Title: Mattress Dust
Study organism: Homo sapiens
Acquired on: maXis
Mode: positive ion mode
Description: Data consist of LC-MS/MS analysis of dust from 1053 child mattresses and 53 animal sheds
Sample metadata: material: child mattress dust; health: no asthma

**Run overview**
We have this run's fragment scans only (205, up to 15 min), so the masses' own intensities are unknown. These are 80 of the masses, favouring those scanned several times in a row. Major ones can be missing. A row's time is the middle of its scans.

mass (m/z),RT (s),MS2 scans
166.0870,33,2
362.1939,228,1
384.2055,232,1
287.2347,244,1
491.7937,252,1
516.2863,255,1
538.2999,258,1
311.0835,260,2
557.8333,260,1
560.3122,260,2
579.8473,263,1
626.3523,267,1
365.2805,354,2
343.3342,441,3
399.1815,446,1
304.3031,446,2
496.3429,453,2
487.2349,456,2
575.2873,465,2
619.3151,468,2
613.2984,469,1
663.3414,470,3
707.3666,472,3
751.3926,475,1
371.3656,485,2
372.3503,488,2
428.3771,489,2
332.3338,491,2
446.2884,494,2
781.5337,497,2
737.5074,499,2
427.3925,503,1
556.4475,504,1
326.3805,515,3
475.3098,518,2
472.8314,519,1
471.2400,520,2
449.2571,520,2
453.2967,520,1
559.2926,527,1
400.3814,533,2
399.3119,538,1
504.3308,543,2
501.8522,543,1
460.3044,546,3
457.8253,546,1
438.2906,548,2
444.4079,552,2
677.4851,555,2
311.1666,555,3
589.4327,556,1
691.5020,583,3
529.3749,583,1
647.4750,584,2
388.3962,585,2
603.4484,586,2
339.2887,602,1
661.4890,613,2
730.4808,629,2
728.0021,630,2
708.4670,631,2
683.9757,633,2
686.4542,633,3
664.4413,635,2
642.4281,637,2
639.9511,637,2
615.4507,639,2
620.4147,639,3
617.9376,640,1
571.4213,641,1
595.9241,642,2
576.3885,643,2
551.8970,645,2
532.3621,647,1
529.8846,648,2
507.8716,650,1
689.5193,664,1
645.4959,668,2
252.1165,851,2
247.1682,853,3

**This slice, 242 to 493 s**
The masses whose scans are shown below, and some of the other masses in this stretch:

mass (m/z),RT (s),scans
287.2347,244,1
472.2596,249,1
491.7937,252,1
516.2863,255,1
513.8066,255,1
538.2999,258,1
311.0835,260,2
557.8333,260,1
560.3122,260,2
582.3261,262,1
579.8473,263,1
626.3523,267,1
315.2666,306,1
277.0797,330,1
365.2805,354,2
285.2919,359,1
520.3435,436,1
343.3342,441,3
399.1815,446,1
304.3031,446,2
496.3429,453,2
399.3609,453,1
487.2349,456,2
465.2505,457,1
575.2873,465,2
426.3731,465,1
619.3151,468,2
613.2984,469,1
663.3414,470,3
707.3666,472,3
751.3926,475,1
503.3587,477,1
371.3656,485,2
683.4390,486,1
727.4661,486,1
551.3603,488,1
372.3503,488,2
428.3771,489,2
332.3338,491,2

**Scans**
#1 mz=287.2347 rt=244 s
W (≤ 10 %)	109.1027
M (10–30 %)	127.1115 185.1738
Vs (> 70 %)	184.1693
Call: [M+H]+ of C15H30N2O3, probably carboxymethyl-dimethyl-[3-(octanoylamino)propyl]azanium, CCCCCCCC(=O)NCCC[N+](C)(C)CC(=O)[O-].
Chance of each structure for C15H30N2O3 [M+H]+:
carboxymethyl-dimethyl-[3-(octanoylamino)propyl]azanium, CCCCCCCC(=O)NCCC[N+](C)(C)CC(=O)[O-] 0.82
none of these 0.18
Peak formulas, by exact mass:
127.1115 C8H15O+ from *C(=O)CCCCCCC
184.1693 C11H22NO+ from *CCCNC(=O)CCCCCCC

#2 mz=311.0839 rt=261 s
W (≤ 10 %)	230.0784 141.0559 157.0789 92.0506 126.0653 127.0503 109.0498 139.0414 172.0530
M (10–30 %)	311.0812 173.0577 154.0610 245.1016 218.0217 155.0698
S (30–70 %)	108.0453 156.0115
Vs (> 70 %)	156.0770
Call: Tentatively Sulfadimethoxine, COc1cc(NS(=O)(=O)c2ccc(N)cc2)nc(OC)n1 (C12H14N4O4S, [M+H]+). A better scan would help confirm this.
Chance of each structure for C12H14N4O4S [M+H]+:
Sulfadimethoxine, COc1cc(NS(=O)(=O)c2ccc(N)cc2)nc(OC)n1 0.66
sulphamoprine, COc1cc(OC)nc(NS(=O)(=O)c2ccc(N)cc2)n1 0.08
Sulfadoxine, COc1ncnc(NS(=O)(=O)c2ccc(N)cc2)c1OC 0.04
none of these 0.22
Peak formulas, by exact mass:
92.0506 C6H6N+
108.0453 C6H6NO+
126.0653 C5H8N3O+
141.0559 C7H9O3+
154.0610 C6H8N3O2+
155.0698 C8H11O3+
156.0115 C6H6NO2S+
156.0770 C6H10N3O2+
245.1016 C12H13N4O2+ loss of H2O2S
311.0812 precursor

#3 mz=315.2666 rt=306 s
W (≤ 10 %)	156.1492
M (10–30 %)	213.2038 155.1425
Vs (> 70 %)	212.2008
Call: Tentatively 2-[3-(decanoylamino)propyl-dimethylazaniumyl]acetate, CCCCCCCCCC(=O)NCCC[N+](C)(C)CC(=O)[O-] (C17H34N2O3, [M+H]+).
Chance of each structure for C17H34N2O3 [M+H]+:
2-[3-(decanoylamino)propyl-dimethylazaniumyl]acetate, CCCCCCCCCC(=O)NCCC[N+](C)(C)CC(=O)[O-] 0.54
none of these 0.46
Peak formulas, by exact mass:
155.1425 C10H19O+
212.2008 C13H26NO+

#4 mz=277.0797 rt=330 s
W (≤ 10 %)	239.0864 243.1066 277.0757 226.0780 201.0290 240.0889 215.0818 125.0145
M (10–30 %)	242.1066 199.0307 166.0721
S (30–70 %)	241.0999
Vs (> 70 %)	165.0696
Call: [M+H-H2O]+ of C19H15ClO, probably (2-Chlorophenyl)diphenylmethanol, OC(c1ccccc1)(c1ccccc1)c1ccccc1Cl.
Chance of each structure for C19H15ClO [M+H-H2O]+:
(2-Chlorophenyl)diphenylmethanol, OC(c1ccccc1)(c1ccccc1)c1ccccc1Cl 0.76
none of these 0.24
Peak formulas, by exact mass:
165.0696 C13H9+
199.0307 C13H8Cl+ loss of C6H6
241.0999 C19H13+ loss of HCl
277.0757 precursor

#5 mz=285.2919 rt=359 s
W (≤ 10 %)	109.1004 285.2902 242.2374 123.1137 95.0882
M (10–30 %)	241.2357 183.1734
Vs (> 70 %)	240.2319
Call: Likely N-[3-(Dimethylamino)propyl]dodecanamide, CCCCCCCCCCCC(=O)NCCCN(C)C or a close isomer (C17H36N2O, [M+H]+). Class: Fatty Acyls.
Peak formulas, by exact mass:
109.1004 C8H13+
183.1734 C12H23O+
240.2319 C15H30NO+ loss of C2H7N
285.2902 precursor

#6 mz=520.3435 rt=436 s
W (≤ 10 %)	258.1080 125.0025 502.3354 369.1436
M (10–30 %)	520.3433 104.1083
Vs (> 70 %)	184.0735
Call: Likely formula C26H50NO7P ([M+H]+, ion C26H51NO7P+). Class: Glycerophospholipids.
Peak formulas, by exact mass:
104.1083 C5H14NO+
258.1080 C8H21NO6P+
520.3433 precursor

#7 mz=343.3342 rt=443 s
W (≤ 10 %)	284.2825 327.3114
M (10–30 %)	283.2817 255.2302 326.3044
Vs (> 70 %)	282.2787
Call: Tentative composition C20H43N2O2+.
Chance of each structure for C20H42N2O2 [M+H]+:
N-[2-(2-hydroxyethylamino)ethyl]hexadecanamide, CCCCCCCCCCCCCCCC(=O)NCCNCCO 0.13
2-(hexadecanoylamino)-N,N-dimethylethanamine oxide, CCCCCCCCCCCCCCCC(=O)NCC[N+](C)(C)[O-] 0.04
none of these 0.83
Peak formulas, by exact mass:
255.2302 C16H31O2+ loss of C4H12N2
282.2787 C18H36NO+ loss of C2H7NO
326.3044 C20H40NO2+ loss of NH3

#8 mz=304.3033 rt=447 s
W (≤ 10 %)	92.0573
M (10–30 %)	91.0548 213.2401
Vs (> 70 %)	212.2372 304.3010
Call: Tentative composition C21H38N+.
Peak formulas, by exact mass:
91.0548 C7H7+
212.2372 C14H30N+ loss of C7H8
304.3010 precursor

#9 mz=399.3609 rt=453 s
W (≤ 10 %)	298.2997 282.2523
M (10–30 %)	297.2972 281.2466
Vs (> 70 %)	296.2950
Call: Likely pendecamaine, CCCCCCCCCCCCCCCC(=O)NCCC[N+](C)(C)CC(=O)[O-] or a close isomer (C23H46N2O3, [M+H]+).
Peak formulas, by exact mass:
281.2466 C18H33O2+
296.2950 C19H38NO+

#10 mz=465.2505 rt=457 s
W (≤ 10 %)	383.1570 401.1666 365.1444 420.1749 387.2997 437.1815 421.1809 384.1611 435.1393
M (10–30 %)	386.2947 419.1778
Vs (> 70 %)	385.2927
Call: Tentatively CCCCCCCCCCCCOCCOCCOCCOCCOS(=O)(=O)O or a related isomer (C20H42O8S, [M+Na]+).
Peak formulas, by exact mass:
385.2927 C20H42NaO5+ loss of SO3

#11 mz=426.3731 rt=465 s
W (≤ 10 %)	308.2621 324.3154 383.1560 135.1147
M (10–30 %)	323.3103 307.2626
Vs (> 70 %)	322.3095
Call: Tentative composition C25H49N2O3+. What was isolated is the M+1 isotope of that ion.

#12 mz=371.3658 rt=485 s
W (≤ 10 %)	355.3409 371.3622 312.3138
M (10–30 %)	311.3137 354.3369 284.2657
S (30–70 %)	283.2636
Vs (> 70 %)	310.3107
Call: Likely formula C22H46N2O2 ([M+H]+, ion C22H47N2O2+).
Peak formulas, by exact mass:
283.2636 C18H35O2+ loss of C4H12N2
310.3107 C20H40NO+ loss of C2H7NO
354.3369 C22H44NO2+ loss of NH3
371.3622 precursor

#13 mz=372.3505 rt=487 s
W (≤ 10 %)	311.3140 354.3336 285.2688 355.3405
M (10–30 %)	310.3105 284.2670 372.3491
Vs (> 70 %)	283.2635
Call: Likely formula C22H45NO3 ([M+H]+, ion C22H46NO3+).
Chance of each structure for C22H46NO3 [M]+:
2-hexadecanoyloxyethyl-(2-hydroxyethyl)-dimethylazanium, CCCCCCCCCCCCCCCC(=O)OCC[N+](C)(C)CCO 0.11
none of these 0.89
Peak formulas, by exact mass:
283.2635 C18H35O2+ loss of C4H11NO
310.3105 C20H40NO+ loss of C2H6O2
372.3491 precursor

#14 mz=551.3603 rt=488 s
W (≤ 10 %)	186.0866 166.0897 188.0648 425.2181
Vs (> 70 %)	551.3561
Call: Tentative composition C31H51O8+. A better scan would help confirm this.
Peak formulas, by exact mass:
425.2181 C22H33O8+
551.3561 precursor

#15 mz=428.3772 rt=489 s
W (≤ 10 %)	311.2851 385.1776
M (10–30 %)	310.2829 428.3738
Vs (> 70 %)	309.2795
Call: Tentatively CCCCCCCCC=CCCCCCCCC(=O)OCC[N+](C)(CCO)CCO or a related isomer (C25H50NO4, [M]+).
Peak formulas, by exact mass:
309.2795 C20H37O2+
428.3738 precursor

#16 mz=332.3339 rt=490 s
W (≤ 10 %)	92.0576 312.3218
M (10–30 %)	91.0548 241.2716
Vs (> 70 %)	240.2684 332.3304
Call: Tentatively dodecyl-[(4-ethylphenyl)methyl]-dimethylazanium, CCCCCCCCCCCC[N+](C)(C)Cc1ccc(CC)cc1 or a related isomer (C23H42N, [M]+). A better scan would help confirm this.
Peak formulas, by exact mass:
91.0548 C7H7+
240.2684 C16H34N+ loss of C7H8
332.3304 precursor

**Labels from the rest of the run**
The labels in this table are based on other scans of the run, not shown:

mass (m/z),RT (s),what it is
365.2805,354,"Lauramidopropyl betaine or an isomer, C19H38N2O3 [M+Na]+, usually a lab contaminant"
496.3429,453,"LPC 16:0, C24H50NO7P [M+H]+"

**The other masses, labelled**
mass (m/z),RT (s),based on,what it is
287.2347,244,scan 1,"likely carboxymethyl-dimethyl-[3-(octanoylamino)propyl]azanium, C15H30N2O3 [M+H]+, usually a lab contaminant"
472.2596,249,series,"probably an ethoxylated polymer, one of a series with steps of C2H4O"
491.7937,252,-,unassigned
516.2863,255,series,"probably an ethoxylated polymer, one of a series with steps of C2H4O"
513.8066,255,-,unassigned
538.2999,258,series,"probably an ethoxylated polymer, one of a series with steps of C2H4O"
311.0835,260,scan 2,"tentatively Sulfadimethoxine, C12H14N4O4S [M+H]+, often an added standard"
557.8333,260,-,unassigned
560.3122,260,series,"probably an ethoxylated polymer, one of a series with steps of C2H4O"
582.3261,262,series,"probably an ethoxylated polymer, one of a series with steps of C2H4O"
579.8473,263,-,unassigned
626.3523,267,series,"probably an ethoxylated polymer, one of a series with steps of C2H4O"
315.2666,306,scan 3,"tentatively 2-[3-(decanoylamino)propyl-dimethylazaniumyl]acetate, C17H34N2O3 [M+H]+, usually a lab contaminant"
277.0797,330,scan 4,"likely (2-Chlorophenyl)diphenylmethanol, C19H15ClO [M+H-H2O]+"
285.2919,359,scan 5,"likely N-[3-(Dimethylamino)propyl]dodecanamide or an isomer, C17H36N2O [M+H]+, usually a lab contaminant"
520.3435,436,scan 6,probably C26H50NO7P [M+H]+
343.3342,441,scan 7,tentatively C20H43N2O2+
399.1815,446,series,"probably an ethoxylated polymer, one of a series with steps of C2H4O"
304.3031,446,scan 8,tentatively C21H38N+
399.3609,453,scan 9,"likely pendecamaine or an isomer, C23H46N2O3 [M+H]+, usually a lab contaminant"
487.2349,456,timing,"probably [M+2Na-H]+ of the molecule that gives 465.2505 (tentatively CCCCCCCCCCCCOCCOCCOCCOCCOS(=O)(=O)O or an isomer), usually a lab contaminant"
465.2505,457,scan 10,"tentatively CCCCCCCCCCCCOCCOCCOCCOCCOS(=O)(=O)O or an isomer, C20H42O8S [M+Na]+, usually a lab contaminant"
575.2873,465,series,"probably an ethoxylated polymer, one of a series with steps of C2H4O"
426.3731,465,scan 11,perhaps an isotope peak of C25H49N2O3+
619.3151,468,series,"probably an ethoxylated polymer, one of a series with steps of C2H4O"
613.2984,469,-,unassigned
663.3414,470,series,"probably an ethoxylated polymer, one of a series with steps of C2H4O"
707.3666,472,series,"probably an ethoxylated polymer, one of a series with steps of C2H4O"
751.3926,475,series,"probably an ethoxylated polymer, one of a series with steps of C2H4O"
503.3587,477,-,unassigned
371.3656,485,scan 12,probably C22H46N2O2 [M+H]+
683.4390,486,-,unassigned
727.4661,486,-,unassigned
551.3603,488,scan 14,tentatively C31H51O8+
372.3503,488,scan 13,probably C22H45NO3 [M+H]+
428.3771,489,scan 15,"tentatively CCCCCCCCC=CCCCCCCCC(=O)OCC[N+](C)(CCO)CCO or an isomer, C25H50NO4 [M]+, usually a lab contaminant"
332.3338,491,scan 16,"tentatively dodecyl-[(4-ethylphenyl)methyl]-dimethylazanium or an isomer, C23H42N [M]+, usually a lab contaminant"

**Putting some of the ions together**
- At 457 s, 2 masses probably come from one molecule, tentatively CCCCCCCCCCCCOCCOCCOCCOCCOS(=O)(=O)O or an isomer (C20H42O8S), usually a lab contaminant: 465.2505 [M+Na]+ and 487.2349 [M+2Na-H]+.